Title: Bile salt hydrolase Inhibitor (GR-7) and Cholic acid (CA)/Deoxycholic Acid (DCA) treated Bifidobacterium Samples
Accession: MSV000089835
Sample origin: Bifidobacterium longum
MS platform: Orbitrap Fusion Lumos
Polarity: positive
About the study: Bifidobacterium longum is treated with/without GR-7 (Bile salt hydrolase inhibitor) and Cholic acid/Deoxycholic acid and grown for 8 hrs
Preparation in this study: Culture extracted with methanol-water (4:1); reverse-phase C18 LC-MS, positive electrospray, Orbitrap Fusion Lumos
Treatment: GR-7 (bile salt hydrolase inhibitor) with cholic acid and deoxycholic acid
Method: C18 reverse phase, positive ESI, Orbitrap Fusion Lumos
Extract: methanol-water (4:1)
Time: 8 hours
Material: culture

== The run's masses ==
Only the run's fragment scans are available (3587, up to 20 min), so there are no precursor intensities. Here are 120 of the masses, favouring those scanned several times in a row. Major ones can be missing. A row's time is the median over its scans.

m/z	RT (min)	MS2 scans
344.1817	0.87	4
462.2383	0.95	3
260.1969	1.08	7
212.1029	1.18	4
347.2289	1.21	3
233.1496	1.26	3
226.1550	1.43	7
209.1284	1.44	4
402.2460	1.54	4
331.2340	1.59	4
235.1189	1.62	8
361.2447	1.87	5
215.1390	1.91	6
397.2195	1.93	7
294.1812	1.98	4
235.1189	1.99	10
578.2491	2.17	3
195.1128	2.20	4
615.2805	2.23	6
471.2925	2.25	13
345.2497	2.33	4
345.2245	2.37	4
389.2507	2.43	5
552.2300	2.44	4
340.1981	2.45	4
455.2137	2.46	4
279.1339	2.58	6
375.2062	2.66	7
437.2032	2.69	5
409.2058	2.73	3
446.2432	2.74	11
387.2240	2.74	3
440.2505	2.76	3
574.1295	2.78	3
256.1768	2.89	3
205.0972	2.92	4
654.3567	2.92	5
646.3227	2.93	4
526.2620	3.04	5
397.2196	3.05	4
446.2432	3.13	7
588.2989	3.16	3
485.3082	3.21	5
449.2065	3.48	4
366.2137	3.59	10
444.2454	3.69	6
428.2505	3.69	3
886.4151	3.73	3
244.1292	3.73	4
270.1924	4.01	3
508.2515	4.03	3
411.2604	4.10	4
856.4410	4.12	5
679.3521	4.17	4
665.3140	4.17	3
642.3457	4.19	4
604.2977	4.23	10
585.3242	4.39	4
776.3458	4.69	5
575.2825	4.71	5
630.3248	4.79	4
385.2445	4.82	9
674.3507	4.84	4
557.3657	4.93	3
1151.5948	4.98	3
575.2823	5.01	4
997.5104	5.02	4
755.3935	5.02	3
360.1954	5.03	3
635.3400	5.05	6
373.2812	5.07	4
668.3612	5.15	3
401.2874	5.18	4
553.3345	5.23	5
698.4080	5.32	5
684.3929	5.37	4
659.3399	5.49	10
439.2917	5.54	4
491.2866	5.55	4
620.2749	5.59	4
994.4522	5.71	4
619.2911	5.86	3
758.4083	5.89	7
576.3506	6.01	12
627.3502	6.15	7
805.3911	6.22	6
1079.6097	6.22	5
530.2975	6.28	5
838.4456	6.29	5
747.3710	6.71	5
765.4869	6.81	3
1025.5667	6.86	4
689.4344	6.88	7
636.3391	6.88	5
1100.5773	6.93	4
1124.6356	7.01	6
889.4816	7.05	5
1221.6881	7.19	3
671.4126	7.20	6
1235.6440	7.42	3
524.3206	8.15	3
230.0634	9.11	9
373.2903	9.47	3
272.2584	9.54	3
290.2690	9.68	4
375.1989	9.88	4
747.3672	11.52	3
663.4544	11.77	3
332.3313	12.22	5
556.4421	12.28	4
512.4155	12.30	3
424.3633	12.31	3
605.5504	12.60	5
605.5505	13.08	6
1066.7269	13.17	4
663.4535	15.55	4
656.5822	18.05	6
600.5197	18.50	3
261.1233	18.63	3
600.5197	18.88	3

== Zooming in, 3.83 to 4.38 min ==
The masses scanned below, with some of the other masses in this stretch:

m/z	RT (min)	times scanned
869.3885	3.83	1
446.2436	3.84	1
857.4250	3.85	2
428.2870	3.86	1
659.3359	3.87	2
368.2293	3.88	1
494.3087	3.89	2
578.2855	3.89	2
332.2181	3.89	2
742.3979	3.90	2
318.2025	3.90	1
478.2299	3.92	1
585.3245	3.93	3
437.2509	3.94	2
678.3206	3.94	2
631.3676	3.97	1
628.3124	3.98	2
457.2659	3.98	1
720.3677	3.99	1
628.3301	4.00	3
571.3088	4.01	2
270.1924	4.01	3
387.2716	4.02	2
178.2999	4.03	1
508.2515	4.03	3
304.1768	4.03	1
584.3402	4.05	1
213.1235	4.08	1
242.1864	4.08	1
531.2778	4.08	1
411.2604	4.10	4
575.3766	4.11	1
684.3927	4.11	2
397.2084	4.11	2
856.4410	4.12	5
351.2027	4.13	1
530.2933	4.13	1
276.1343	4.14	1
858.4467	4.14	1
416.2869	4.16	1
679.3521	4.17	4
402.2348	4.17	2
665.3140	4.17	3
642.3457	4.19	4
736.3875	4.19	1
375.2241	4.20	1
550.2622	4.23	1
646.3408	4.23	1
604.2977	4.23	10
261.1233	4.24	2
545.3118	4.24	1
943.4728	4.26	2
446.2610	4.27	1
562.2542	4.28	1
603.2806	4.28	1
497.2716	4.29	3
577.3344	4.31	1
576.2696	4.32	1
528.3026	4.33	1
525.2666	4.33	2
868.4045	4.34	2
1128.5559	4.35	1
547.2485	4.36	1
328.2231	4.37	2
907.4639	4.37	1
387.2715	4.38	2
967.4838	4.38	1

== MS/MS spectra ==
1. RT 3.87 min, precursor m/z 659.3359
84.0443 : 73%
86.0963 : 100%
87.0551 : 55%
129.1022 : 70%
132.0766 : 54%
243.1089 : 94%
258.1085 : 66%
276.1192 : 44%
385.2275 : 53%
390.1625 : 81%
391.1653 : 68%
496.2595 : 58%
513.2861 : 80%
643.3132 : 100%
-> C27H47N8O11+; most likely C27H46N8O11 as [M+H]+. No structure assigned. A better scan would help confirm this. (p = 0.83).
Ranked candidates for C27H46N8O11 [M+H]+:
13% CCC(C)C(N)C(=O)NCC(=O)NC(C(=O)NC(CC(N)=O)C(=O)NC(CCC(N)=O)C(=O)NC(CCC(=O)O)C(=O)O)C(C)C (in silico)
87% not listed
Peaks:
513.2861 C19H41N6O10+
390.1625 C14H24N5O8+
258.1085 C10H16N3O5+
243.1089 C9H15N4O4+
132.0766 C4H10N3O2+
129.1022 C6H13N2O+
87.0551 C3H7N2O+
86.0963 C5H12N+
84.0443 C4H6NO+

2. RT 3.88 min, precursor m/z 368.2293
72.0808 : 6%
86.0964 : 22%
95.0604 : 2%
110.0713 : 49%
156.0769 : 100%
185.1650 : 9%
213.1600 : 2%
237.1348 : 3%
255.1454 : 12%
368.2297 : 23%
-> C17H30N5O4+; most likely C17H29N5O4 as [M+H]+. No structure assigned. (p = 0.99). Likely class: Polypeptides.
Peaks:
368.2297 C17H30N5O4+ precursor
255.1454 C11H19N4O3+
185.1650 C10H21N2O+
156.0769 C6H10N3O2+
110.0713 C5H8N3+
86.0964 C5H12N+
72.0808 C4H10N+

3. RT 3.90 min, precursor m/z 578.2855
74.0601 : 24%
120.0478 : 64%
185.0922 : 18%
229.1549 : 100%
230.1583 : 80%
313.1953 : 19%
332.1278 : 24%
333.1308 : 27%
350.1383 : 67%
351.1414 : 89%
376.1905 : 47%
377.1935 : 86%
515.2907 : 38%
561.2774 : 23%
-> Tentative composition C24H44N5O9S+. (p = 0.63).
Peaks:
376.1905 C16H30N3O5S+
350.1383 C13H24N3O6S+
332.1278 C13H22N3O5S+
229.1549 C11H21N2O3+
185.0922 C8H13N2O3+
120.0478 C4H10NOS+
74.0601 C3H8NO+

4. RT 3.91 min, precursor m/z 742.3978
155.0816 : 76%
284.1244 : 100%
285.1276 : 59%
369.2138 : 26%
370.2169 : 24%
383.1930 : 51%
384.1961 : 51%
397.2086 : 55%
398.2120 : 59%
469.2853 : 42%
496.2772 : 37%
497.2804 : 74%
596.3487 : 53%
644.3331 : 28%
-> [M+H]+ of C33H55N7O12; a weak lead is CCC(C)C(NC(=O)C(CCC(=O)O)NC(=O)CNC(=O)C1CCCN1C(=O)C(N)C(C)C)C(=O)NC(C(=O)NC(CCC(=O)O)C(=O)O)C(C)C or something close to it. (p = 0.51).
Ranked candidates for C33H55N7O12 [M+H]+:
32% CCC(C)C(NC(=O)C(CCC(=O)O)NC(=O)CNC(=O)C1CCCN1C(=O)C(N)C(C)C)C(=O)NC(C(=O)NC(CCC(=O)O)C(=O)O)C(C)C
4% CC(C)CC(NC(=O)C(CCC(=O)O)NC(=O)CNC(=O)C1CCCN1C(=O)C(N)C(C)C)C(=O)NC(C(=O)NC(CCC(=O)O)C(=O)O)C(C)C (in silico)
64% not listed
Peaks:
596.3487 C25H50N5O11+
497.2804 C20H41N4O10+
397.2086 C18H29N4O6+
384.1961 C26H26NO2+
383.1930 C17H27N4O6+
370.2169 C26H28NO+
369.2138 C17H29N4O5+
285.1276 C21H17O+
155.0816 C7H11N2O2+

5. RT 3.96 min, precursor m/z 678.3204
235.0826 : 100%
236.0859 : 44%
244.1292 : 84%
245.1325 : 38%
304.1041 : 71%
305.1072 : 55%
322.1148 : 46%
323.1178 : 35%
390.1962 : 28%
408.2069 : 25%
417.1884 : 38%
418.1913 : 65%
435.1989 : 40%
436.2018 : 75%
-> C29H44N9O10+; most likely C29H43N9O10 as [M+H]+. No structure assigned. (p = 0.75).
Peaks:
435.1989 C19H27N6O6+
418.1913 C14H26N8O7+•
417.1884 C19H25N6O5+
323.1178 C22H15N2O+
305.1072 C22H13N2+
244.1292 C10H18N3O4+
235.0826 C10H11N4O3+

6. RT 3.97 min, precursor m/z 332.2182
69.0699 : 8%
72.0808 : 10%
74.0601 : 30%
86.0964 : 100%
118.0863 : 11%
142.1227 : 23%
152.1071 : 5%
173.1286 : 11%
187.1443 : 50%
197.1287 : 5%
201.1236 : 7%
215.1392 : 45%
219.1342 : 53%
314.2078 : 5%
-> [M+H]+ of C15H29N3O5; a weak lead is Ile-Thr-Val, CCC(C)C(N)C(=O)NC(C(=O)NC(C(=O)O)C(C)C)C(C)O or something close to it. (p = 0.52). Likely class: Polypeptides.
Ranked candidates for C15H29N3O5 [M+H]+:
41% Ile-Thr-Val, CCC(C)C(N)C(=O)NC(C(=O)NC(C(=O)O)C(C)C)C(C)O
7% Leu-Thr-Val, CC(C)CC(N)C(=O)NC(C(=O)NC(C(=O)O)C(C)C)C(C)O
52% not listed
Peaks:
314.2078 C15H28N3O4+
219.1342 C9H19N2O4+
215.1392 C10H19N2O3+
201.1236 C9H17N2O3+
197.1287 C10H17N2O2+
187.1443 C9H19N2O2+
173.1286 C8H17N2O2+
152.1071 C9H14NO+
142.1227 C8H16NO+
118.0863 C5H12NO2+
86.0964 C5H12N+
74.0601 C3H8NO+
72.0808 C4H10N+
69.0699 C5H9+

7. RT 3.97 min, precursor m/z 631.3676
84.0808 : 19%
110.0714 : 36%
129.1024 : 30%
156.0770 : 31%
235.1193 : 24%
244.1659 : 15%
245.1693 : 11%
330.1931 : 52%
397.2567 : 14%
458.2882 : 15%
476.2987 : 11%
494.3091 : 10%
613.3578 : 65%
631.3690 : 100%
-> C29H47N10O6+; most likely C29H46N10O6 as [M+H]+. No structure assigned. (p = 0.86). Likely class: Polypeptides.
Ranked candidates for C29H46N10O6 [M+H]+:
7% CC(C)CC(NC(=O)C1CCCN1C(=O)C(N)Cc1cnc[nH]1)C(=O)NC(CCCCN)C(=O)NC(Cc1cnc[nH]1)C(=O)O (in silico)
3% CCC(C)C(NC(=O)C1CCCN1C(=O)C(N)Cc1cnc[nH]1)C(=O)NC(CCCCN)C(=O)NC(Cc1cnc[nH]1)C(=O)O (in silico)
90% not listed
Peaks:
631.3690 C29H47N10O6+ precursor
613.3578 C29H45N10O5+
494.3091 C23H40N7O5+
397.2567 C19H29N10+
330.1931 C17H24N5O2+
244.1659 C11H22N3O3+
235.1193 C11H15N4O2+
156.0770 C6H10N3O2+
129.1024 C6H13N2O+
110.0714 C5H8N3+
84.0808 C5H10N+

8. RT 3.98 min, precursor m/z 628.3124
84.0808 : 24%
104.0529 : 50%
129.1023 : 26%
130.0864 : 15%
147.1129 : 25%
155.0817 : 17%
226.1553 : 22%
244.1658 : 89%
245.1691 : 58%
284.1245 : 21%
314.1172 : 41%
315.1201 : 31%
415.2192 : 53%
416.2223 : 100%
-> C27H46N7O8S+; most likely C27H45N7O8S as [M+H]+. No structure assigned. (p = 0.79).
Peaks:
416.2223 C20H30N7OS+
415.2192 C18H31N4O7+
244.1658 C11H22N3O3+
226.1553 C11H20N3O2+
155.0817 C7H11N2O2+
147.1129 C6H15N2O2+
130.0864 C6H12NO2+
129.1023 C6H13N2O+
104.0529 C4H10NS+
84.0808 C5H10N+

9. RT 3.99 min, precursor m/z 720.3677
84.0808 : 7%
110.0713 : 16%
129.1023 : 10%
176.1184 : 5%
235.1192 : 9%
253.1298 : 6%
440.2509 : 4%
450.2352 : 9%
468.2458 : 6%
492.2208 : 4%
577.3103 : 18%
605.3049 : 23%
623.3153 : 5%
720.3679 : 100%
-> C32H50N9O10+; most likely C32H49N9O10 as [M+H]+. No structure assigned. (p = 0.91). Likely class: Polypeptides.
Peaks:
720.3679 C32H50N9O10+ precursor
623.3153 C27H43N8O9+
253.1298 C11H17N4O3+
235.1192 C11H15N4O2+
176.1184 C10H14N3+
129.1023 C6H13N2O+
110.0713 C5H8N3+
84.0808 C5H10N+

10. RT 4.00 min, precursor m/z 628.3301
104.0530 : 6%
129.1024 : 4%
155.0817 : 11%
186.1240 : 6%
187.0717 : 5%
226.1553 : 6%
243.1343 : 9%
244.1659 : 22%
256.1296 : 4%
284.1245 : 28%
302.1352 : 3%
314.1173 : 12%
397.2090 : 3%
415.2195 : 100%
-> C27H46N7O10+; most likely C27H45N7O10 as [M+H]+. No structure assigned. A better scan would help confirm this. (p = 0.92).
Peaks:
314.1173 C21H16NO2+
244.1659 C11H22N3O3+
226.1553 C11H20N3O2+
186.1240 C8H16N3O2+
155.0817 C7H11N2O2+

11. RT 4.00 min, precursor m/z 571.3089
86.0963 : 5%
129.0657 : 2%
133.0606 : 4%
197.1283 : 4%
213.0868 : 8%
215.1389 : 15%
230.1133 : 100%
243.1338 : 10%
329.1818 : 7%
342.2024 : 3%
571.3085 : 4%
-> C25H43N6O9+; most likely C25H42N6O9 as [M+H]+. No structure assigned. (p = 0.98). Likely class: Polypeptides.
Ranked candidates for C25H42N6O9 [M+H]+:
49% CCC(C)C(NC(=O)C(N)CCC(=O)O)C(=O)NC(C(=O)N1CCCC1C(=O)NC(CC(N)=O)C(=O)O)C(C)C
51% not listed
Peaks:
571.3085 C25H43N6O9+ precursor
329.1818 C14H25N4O5+
243.1338 C11H19N2O4+
230.1133 C9H16N3O4+
215.1389 C10H19N2O3+
213.0868 C9H13N2O4+
133.0606 C4H9N2O3+
86.0963 C5H12N+

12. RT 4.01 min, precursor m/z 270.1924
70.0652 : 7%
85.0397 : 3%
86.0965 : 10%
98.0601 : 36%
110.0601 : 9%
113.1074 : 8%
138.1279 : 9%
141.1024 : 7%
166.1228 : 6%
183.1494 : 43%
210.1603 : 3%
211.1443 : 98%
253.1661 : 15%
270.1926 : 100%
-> C12H24N5O2+; most likely C12H23N5O2 as [M+H]+. No structure assigned. (p = 1.00). Likely class: Carboxylic acids and derivatives.
Ranked candidates for C12H23N5O2 [M+H]+:
44% cyclo(L-Leu-Arg), CC(C)CC1NC(=O)C(CCCNC(=N)N)NC1=O
7% CCC(C)C1NC(=O)C(CCCNC(=N)N)NC1=O (in silico)
49% not listed
Peaks:
270.1926 C12H24N5O2+ precursor
253.1661 C12H21N4O2+
211.1443 C11H19N2O2+
183.1494 C10H19N2O+
166.1228 C10H16NO+
141.1024 C7H13N2O+
138.1279 C9H16N+
113.1074 C6H13N2+
110.0601 C6H8NO+
98.0601 C5H8NO+
86.0965 C5H12N+
70.0652 C4H8N+

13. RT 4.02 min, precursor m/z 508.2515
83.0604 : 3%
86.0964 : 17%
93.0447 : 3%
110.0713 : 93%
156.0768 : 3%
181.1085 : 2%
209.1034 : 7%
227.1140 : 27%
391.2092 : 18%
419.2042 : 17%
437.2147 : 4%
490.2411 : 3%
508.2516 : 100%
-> C22H34N7O7+; most likely C22H33N7O7 as [M+H]+. No structure assigned. (p = 0.91).
Ranked candidates for C22H33N7O7 [M+H]+:
18% CCC(C)C(NC(=O)CNC(=O)C1CCC(=O)N1)C(=O)NC(Cc1cnc[nH]1)C(=O)NC(C)C(=O)O (in silico)
82% not listed
Peaks:
508.2516 C22H34N7O7+ precursor
419.2042 C19H27N6O5+
391.2092 C18H27N6O4+
227.1140 C9H15N4O3+
209.1034 C9H13N4O2+
110.0713 C5H8N3+
86.0964 C5H12N+

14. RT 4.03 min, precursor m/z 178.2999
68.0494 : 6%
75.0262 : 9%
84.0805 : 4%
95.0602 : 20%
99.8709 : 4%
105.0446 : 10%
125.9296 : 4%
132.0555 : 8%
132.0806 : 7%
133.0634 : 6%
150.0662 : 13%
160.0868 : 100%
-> No formula scored well. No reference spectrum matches.

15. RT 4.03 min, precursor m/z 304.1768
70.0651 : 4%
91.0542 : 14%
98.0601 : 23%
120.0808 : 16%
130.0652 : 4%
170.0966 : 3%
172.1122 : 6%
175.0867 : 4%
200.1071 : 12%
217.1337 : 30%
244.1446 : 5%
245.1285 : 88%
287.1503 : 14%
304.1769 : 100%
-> [M+H]+ of C15H21N5O2; probably N=C(N)NCCCC1NC(=O)C(Cc2ccccc2)NC1=O or a near isomer. (p = 0.74). Likely class: Carboxylic acids and derivatives.
Peaks:
304.1769 C15H22N5O2+ precursor
287.1503 C15H19N4O2+
245.1285 C14H17N2O2+
244.1446 C14H18N3O+
217.1337 C13H17N2O+
200.1071 C13H14NO+
175.0867 C10H11N2O+
172.1122 C12H14N+
130.0652 C9H8N+
120.0808 C8H10N+
98.0601 C5H8NO+
91.0542 C7H7+
70.0651 C4H8N+

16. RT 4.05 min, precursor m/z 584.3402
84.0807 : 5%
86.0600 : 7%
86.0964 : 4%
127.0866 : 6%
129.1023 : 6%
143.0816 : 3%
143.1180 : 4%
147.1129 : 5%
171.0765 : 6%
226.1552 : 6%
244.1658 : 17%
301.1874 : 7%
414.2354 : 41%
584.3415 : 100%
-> C26H46N7O8+; most likely C26H45N7O8 as [M+H]+. No structure assigned. A better scan would help confirm this. (p = 0.90).
Peaks:
584.3415 C26H46N7O8+ precursor
301.1874 C13H25N4O4+
244.1658 C11H22N3O3+
226.1552 C11H20N3O2+
171.0765 C7H11N2O3+
147.1129 C6H15N2O2+
143.1180 C7H15N2O+
143.0816 C6H11N2O2+
129.1023 C6H13N2O+
127.0866 C6H11N2O+
86.0964 C5H12N+
86.0600 C4H8NO+
84.0807 C5H10N+

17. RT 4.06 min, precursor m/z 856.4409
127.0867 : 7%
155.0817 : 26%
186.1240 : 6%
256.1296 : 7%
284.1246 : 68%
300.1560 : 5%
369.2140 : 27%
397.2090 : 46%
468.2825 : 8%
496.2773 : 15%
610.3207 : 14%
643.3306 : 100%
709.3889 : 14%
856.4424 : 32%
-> C37H62N9O14+; most likely C37H61N9O14 as [M+H]+. No structure assigned. (p = 0.82). Likely class: Carboxylic acids and derivatives.
Ranked candidates for C37H61N9O14 [M+H]+:
7% CCC(C)C(NC(=O)C(CCC(=O)O)NC(=O)CNC(=O)C1CCCN1C(=O)C(NC(=O)C(N)CC(N)=O)C(C)C)C(=O)NC(C(=O)NC(CCC(=O)O)C(=O)O)C(C)C (in silico)
4% CC(C)CC(NC(=O)C(CCC(=O)O)NC(=O)CNC(=O)C1CCCN1C(=O)C(NC(=O)C(N)CC(N)=O)C(C)C)C(=O)NC(C(=O)NC(CCC(=O)O)C(=O)O)C(C)C (in silico)
89% not listed
Peaks:
856.4424 C37H62N9O14+ precursor
186.1240 C8H16N3O2+
155.0817 C7H11N2O2+
127.0867 C6H11N2O+

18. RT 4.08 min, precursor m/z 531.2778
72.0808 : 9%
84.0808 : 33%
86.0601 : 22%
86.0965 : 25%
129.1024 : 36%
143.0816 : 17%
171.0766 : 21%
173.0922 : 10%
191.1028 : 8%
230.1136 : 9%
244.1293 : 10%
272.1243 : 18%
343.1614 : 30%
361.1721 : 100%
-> C22H39N6O9+; most likely C22H38N6O9 as [M+H]+. No structure assigned. (p = 0.98). Likely class: Carboxylic acids and derivatives.
Peaks:
361.1721 C14H25N4O7+
343.1614 C14H23N4O6+
272.1243 C11H18N3O5+
244.1293 C10H18N3O4+
230.1136 C9H16N3O4+
191.1028 C7H15N2O4+
173.0922 C7H13N2O3+
171.0766 C7H11N2O3+
143.0816 C6H11N2O2+
129.1024 C6H13N2O+
86.0965 C5H12N+
86.0601 C4H8NO+
84.0808 C5H10N+
72.0808 C4H10N+

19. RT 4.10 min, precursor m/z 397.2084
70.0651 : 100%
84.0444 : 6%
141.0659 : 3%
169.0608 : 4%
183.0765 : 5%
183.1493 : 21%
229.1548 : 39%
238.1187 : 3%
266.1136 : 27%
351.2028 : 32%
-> Composition C18H29N4O6+; not identified further. (p = 1.00). Likely class: Polypeptides.
Peaks:
351.2028 C17H27N4O4+
266.1136 C12H16N3O4+
229.1548 C11H21N2O3+
183.1493 C10H19N2O+
183.0765 C8H11N2O3+
84.0444 C4H6NO+
70.0651 C4H8N+

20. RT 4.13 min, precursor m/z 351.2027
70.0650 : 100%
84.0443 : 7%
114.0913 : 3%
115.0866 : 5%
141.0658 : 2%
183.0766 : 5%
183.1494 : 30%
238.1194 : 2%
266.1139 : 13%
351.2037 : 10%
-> Composition C17H27N4O4+; not identified further. (p = 0.99). Likely class: Carboxylic acids and derivatives.
Peaks:
351.2037 C17H27N4O4+ precursor
266.1139 C12H16N3O4+
183.1494 C10H19N2O+
183.0766 C8H11N2O3+
115.0866 C5H11N2O+
84.0443 C4H6NO+
70.0650 C4H8N+

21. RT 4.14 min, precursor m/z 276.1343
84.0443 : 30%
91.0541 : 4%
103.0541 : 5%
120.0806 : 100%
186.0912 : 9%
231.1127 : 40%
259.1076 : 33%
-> Composition C14H18N3O3+; not identified further. (p = 1.00). Likely class: Carboxylic acids and derivatives.
Peaks:
259.1076 C14H15N2O3+
231.1127 C13H15N2O2+
186.0912 C12H12NO+
120.0806 C8H10N+
103.0541 C8H7+
84.0443 C4H6NO+

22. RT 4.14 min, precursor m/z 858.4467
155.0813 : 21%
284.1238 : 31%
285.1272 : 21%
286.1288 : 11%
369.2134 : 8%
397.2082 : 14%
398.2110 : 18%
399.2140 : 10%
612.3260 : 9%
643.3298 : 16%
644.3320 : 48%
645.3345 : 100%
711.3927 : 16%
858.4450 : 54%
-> Tentative composition C37H62N9O14+. What was isolated is the M+2 isotope of that ion. (p = 0.57)

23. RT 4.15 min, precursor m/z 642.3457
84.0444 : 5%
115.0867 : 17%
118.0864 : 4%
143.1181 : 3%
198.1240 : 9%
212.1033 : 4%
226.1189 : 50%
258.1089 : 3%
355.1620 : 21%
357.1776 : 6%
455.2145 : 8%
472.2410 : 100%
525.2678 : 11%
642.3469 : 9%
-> C28H48N7O10+; most likely C28H47N7O10 as [M+H]+. No structure assigned. (p = 1.00). Likely class: Polypeptides.
Ranked candidates for C28H47N7O10 [M+H]+:
10% CCC(C)C(NC(=O)CN)C(=O)N1CCCC1C(=O)NC(CCC(N)=O)C(=O)NC(CCC(=O)O)C(=O)NC(C(=O)O)C(C)C (in silico)
90% not listed
Peaks:
642.3469 C28H48N7O10+ precursor
355.1620 C17H25NO7+•
226.1189 C10H16N3O3+
212.1033 C9H14N3O3+
198.1240 C9H16N3O2+
118.0864 C5H12NO2+
115.0867 C5H11N2O+
84.0444 C4H6NO+

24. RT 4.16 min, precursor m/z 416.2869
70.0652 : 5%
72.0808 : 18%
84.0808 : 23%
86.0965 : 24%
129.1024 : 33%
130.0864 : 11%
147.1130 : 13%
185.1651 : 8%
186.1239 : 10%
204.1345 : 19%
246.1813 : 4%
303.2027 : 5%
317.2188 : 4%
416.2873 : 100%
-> C19H38N5O5+; most likely C19H37N5O5 as [M+H]+. No structure assigned. (p = 0.94). Likely class: Polypeptides.
Peaks:
416.2873 C19H38N5O5+ precursor
317.2188 C14H29N4O4+
303.2027 C13H27N4O4+
246.1813 C11H24N3O3+
204.1345 C8H18N3O3+
186.1239 C8H16N3O2+
185.1651 C10H21N2O+
147.1130 C6H15N2O2+
130.0864 C6H12NO2+
129.1024 C6H13N2O+
86.0965 C5H12N+
84.0808 C5H10N+
72.0808 C4H10N+
70.0652 C4H8N+

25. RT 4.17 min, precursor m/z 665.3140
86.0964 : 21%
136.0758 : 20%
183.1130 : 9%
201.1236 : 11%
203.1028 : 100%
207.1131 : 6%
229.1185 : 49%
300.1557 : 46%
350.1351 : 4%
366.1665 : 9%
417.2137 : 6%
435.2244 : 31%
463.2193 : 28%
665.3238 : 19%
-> C30H45N6O11+; most likely C30H44N6O11 as [M+H]+. No structure assigned. (p = 0.99). Likely class: Polypeptides.
Ranked candidates for C30H44N6O11 [M+H]+:
17% CC(C)CC(N)C(=O)NC(CC(=O)O)C(=O)NC(C)C(=O)NC(Cc1ccc(O)cc1)C(=O)N1CCCC1C(=O)NC(CO)C(=O)O (in silico)
83% not listed
Peaks:
463.2193 C22H31N4O7+
435.2244 C21H31N4O6+
417.2137 C21H29N4O5+
366.1665 C17H24N3O6+
350.1351 C16H20N3O6+
300.1557 C13H22N3O5+
207.1131 C11H15N2O2+
201.1236 C9H17N2O3+
183.1130 C9H15N2O2+
136.0758 C8H10NO+
86.0964 C5H12N+

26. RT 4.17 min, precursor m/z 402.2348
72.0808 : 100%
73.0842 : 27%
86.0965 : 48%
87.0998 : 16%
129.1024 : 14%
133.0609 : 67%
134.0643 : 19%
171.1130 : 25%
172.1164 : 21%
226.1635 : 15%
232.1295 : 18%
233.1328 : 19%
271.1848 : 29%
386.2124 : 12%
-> C17H32N5O6+; most likely C17H31N5O6 as [M+H]+. No structure assigned. (p = 1.00).
Peaks:
232.1295 C9H18N3O4+
171.1130 C8H15N2O2+
133.0609 C4H9N2O3+
129.1024 C6H13N2O+
86.0965 C5H12N+
72.0808 C4H10N+

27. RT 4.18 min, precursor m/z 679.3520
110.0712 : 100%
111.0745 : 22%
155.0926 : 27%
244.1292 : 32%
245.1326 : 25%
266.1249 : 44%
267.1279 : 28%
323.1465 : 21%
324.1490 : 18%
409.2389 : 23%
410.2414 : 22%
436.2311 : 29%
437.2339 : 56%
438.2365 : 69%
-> C29H47N10O9+; most likely C29H46N10O9 as [M+H]+. No structure assigned. (p = 0.95). Likely class: Polypeptides.
Peaks:
438.2365 C21H28N9O2+
410.2414 C20H28N9O+
324.1490 C22H18N3+
266.1249 C11H16N5O3+
245.1326 C19H17+
244.1292 C10H18N3O4+
155.0926 C6H11N4O+
110.0712 C5H8N3+

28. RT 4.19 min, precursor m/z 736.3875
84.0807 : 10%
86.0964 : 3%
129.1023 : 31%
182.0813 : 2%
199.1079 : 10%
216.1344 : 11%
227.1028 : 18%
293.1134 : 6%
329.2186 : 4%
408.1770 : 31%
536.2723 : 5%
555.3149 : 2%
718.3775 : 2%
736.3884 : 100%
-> C34H54N7O11+; most likely C34H53N7O11 as [M+H]+. No structure assigned. (p = 1.00). Likely class: Carboxylic acids and derivatives.
Peaks:
736.3884 C34H54N7O11+ precursor
718.3775 C34H52N7O10+
408.1770 C19H26N3O7+
329.2186 C15H29N4O4+
216.1344 C9H18N3O3+
199.1079 C9H15N2O3+
182.0813 C9H12NO3+
129.1023 C6H13N2O+
86.0964 C5H12N+
84.0807 C5H10N+

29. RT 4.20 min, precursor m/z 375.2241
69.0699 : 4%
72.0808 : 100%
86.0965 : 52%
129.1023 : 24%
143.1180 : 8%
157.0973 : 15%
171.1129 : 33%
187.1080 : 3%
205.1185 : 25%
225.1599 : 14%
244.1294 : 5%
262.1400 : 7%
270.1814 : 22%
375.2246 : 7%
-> Composition C16H31N4O6+; not identified further. (p = 0.90).
Peaks:
375.2246 C16H31N4O6+ precursor
270.1814 C13H24N3O3+
262.1400 C10H20N3O5+
244.1294 C10H18N3O4+
225.1599 C12H21N2O2+
205.1185 C8H17N2O4+
171.1129 C8H15N2O2+
157.0973 C7H13N2O2+
143.1180 C7H15N2O+
129.1023 C6H13N2O+
86.0965 C5H12N+
72.0808 C4H10N+
69.0699 C5H9+

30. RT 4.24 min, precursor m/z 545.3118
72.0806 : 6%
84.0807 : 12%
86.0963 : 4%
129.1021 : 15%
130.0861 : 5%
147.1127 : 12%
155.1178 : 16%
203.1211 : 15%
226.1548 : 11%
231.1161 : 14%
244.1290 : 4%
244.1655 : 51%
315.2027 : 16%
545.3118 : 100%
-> C24H45N6O6S+; most likely C24H44N6O6S as [M+H]+. No structure assigned. (p = 1.00). Likely class: Polypeptides.
Ranked candidates for C24H44N6O6S [M+H]+:
49% CSCCC(NC(=O)C(N)C(C)C)C(=O)NC(C)C(=O)N1CCCC1C(=O)NC(CCCCN)C(=O)O
51% not listed
Peaks:
545.3118 C24H45N6O6S+ precursor
315.2027 C14H27N4O4+
244.1655 C11H22N3O3+
244.1290 C10H18N3O4+
226.1548 C11H20N3O2+
203.1211 C9H19N2OS+
155.1178 C8H15N2O+
147.1127 C6H15N2O2+
130.0861 C6H12NO2+
129.1021 C6H13N2O+
86.0963 C5H12N+
84.0807 C5H10N+
72.0806 C4H10N+

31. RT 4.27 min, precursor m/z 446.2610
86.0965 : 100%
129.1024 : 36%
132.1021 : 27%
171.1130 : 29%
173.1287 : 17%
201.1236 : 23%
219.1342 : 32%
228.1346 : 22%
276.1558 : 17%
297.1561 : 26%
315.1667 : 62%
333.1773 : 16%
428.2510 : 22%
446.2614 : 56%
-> C19H36N5O7+; most likely C19H35N5O7 as [M+H]+. No structure assigned. (p = 0.98). Likely class: Polypeptides.
Peaks:
446.2614 C19H36N5O7+ precursor
428.2510 C19H34N5O6+
333.1773 C13H25N4O6+
315.1667 C13H23N4O5+
297.1561 C13H21N4O4+
276.1558 C11H22N3O5+
228.1346 C10H18N3O3+
219.1342 C9H19N2O4+
201.1236 C9H17N2O3+
173.1287 C8H17N2O2+
171.1130 C8H15N2O2+
132.1021 C6H14NO2+
129.1024 C6H13N2O+
86.0965 C5H12N+

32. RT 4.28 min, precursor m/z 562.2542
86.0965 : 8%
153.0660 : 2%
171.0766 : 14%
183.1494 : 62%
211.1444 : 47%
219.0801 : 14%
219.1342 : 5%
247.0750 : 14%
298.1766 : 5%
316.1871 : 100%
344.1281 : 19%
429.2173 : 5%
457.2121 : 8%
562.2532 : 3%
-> C23H40N5O9S+; most likely C23H39N5O9S as [M+H]+. No structure assigned. (p = 1.00). Likely class: Polypeptides.
Ranked candidates for C23H39N5O9S [M+H]+:
11% CCC(C)C(NC(=O)C1CCCN1C(=O)C(CCSC)NC(=O)C(N)CC(=O)O)C(=O)NC(CO)C(=O)O (in silico)
6% CSCCC(NC(=O)C(N)CC(=O)O)C(=O)N1CCCC1C(=O)NC(CC(C)C)C(=O)NC(CO)C(=O)O (in silico)
83% not listed
Peaks:
562.2532 C23H40N5O9S+ precursor
457.2121 C20H33N4O6S+
429.2173 C19H33N4O5S+
344.1281 C14H22N3O5S+
316.1871 C14H26N3O5+
298.1766 C14H24N3O4+
219.1342 C9H19N2O4+
211.1444 C11H19N2O2+
183.1494 C10H19N2O+
171.0766 C7H11N2O3+
86.0965 C5H12N+

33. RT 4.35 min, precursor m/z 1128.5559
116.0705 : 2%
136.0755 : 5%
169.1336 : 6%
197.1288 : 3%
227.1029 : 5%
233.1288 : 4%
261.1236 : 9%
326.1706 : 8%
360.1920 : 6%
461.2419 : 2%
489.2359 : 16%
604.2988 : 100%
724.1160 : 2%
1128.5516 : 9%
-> By mass alone: 169.1336 C9H17N2O+, 136.0755 C8H10NO+. No formula scored well. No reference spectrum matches.

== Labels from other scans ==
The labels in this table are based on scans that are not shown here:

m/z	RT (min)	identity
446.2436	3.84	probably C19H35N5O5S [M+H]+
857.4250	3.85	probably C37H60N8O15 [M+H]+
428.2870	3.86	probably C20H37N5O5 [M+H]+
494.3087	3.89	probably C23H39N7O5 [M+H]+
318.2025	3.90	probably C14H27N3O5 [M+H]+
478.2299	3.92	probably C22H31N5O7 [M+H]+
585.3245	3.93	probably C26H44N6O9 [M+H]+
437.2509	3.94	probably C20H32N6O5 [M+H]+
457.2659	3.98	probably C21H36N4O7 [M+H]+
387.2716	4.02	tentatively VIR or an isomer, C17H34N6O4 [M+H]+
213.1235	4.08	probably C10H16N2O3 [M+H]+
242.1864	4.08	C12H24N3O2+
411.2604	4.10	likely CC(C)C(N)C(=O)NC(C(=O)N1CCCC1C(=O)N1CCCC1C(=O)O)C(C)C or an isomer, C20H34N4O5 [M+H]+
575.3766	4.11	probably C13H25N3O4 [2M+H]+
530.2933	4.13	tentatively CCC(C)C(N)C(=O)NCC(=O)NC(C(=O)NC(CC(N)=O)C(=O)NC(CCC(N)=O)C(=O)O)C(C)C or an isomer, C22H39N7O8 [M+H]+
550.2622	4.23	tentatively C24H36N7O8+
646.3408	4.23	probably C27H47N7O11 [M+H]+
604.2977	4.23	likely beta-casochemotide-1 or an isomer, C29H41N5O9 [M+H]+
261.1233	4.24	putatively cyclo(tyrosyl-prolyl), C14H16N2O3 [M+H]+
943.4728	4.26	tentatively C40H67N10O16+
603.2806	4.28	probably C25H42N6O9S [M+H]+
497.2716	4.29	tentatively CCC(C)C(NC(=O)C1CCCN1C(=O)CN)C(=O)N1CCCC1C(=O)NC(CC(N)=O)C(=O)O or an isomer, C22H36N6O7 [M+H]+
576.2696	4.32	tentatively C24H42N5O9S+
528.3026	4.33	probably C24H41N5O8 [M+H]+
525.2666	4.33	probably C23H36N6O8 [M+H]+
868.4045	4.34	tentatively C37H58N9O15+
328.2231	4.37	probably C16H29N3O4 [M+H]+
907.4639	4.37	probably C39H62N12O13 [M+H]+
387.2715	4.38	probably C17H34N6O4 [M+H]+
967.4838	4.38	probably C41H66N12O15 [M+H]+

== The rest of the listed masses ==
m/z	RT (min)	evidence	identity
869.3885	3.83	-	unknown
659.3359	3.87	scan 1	probably C27H46N8O11 [M+H]+
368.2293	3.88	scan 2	probably C17H29N5O4 [M+H]+
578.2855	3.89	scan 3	tentatively C24H44N5O9S+
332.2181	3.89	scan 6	tentatively Ile-Thr-Val or an isomer, C15H29N3O5 [M+H]+
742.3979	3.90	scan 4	tentatively CCC(C)C(NC(=O)C(CCC(=O)O)NC(=O)CNC(=O)C1CCCN1C(=O)C(N)C(C)C)C(=O)NC(C(=O)NC(CCC(=O)O)C(=O)O)C(C)C or an isomer, C33H55N7O12 [M+H]+
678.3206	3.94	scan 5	probably C29H43N9O10 [M+H]+
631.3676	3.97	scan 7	probably C29H46N10O6 [M+H]+
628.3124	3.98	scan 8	probably C27H45N7O8S [M+H]+
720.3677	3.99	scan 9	probably C32H49N9O10 [M+H]+
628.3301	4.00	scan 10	probably C27H45N7O10 [M+H]+
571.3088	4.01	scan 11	probably C25H42N6O9 [M+H]+
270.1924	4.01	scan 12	probably C12H23N5O2 [M+H]+
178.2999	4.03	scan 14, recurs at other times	unknown (perhaps background, or a peak's tail)
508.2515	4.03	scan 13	probably C22H33N7O7 [M+H]+
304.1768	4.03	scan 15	likely N=C(N)NCCCC1NC(=O)C(Cc2ccccc2)NC1=O or an isomer, C15H21N5O2 [M+H]+
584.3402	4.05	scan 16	probably C26H45N7O8 [M+H]+
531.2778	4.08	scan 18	probably C22H38N6O9 [M+H]+
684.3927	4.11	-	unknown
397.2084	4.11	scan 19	C18H29N4O6+
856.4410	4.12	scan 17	probably C37H61N9O14 [M+H]+
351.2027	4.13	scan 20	C17H27N4O4+
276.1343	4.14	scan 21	C14H18N3O3+
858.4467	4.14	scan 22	perhaps an isotope peak of C37H62N9O14+
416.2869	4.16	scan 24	probably C19H37N5O5 [M+H]+
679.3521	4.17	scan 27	probably C29H46N10O9 [M+H]+
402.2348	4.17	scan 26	probably C17H31N5O6 [M+H]+
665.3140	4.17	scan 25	probably C30H44N6O11 [M+H]+
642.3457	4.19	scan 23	probably C28H47N7O10 [M+H]+
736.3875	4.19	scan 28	probably C34H53N7O11 [M+H]+
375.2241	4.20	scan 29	C16H31N4O6+
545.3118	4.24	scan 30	probably C24H44N6O6S [M+H]+
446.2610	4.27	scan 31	probably C19H35N5O7 [M+H]+
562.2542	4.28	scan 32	probably C23H39N5O9S [M+H]+
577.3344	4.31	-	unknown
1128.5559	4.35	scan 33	unknown
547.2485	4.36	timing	probably [M+Na]+ of the molecule that gives 525.2666 (C23H36N6O8)

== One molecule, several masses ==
- At 4.33 min, 2 masses probably come from one molecule, C23H36N6O8: 525.2666 [M+H]+ and 547.2485 [M+Na]+.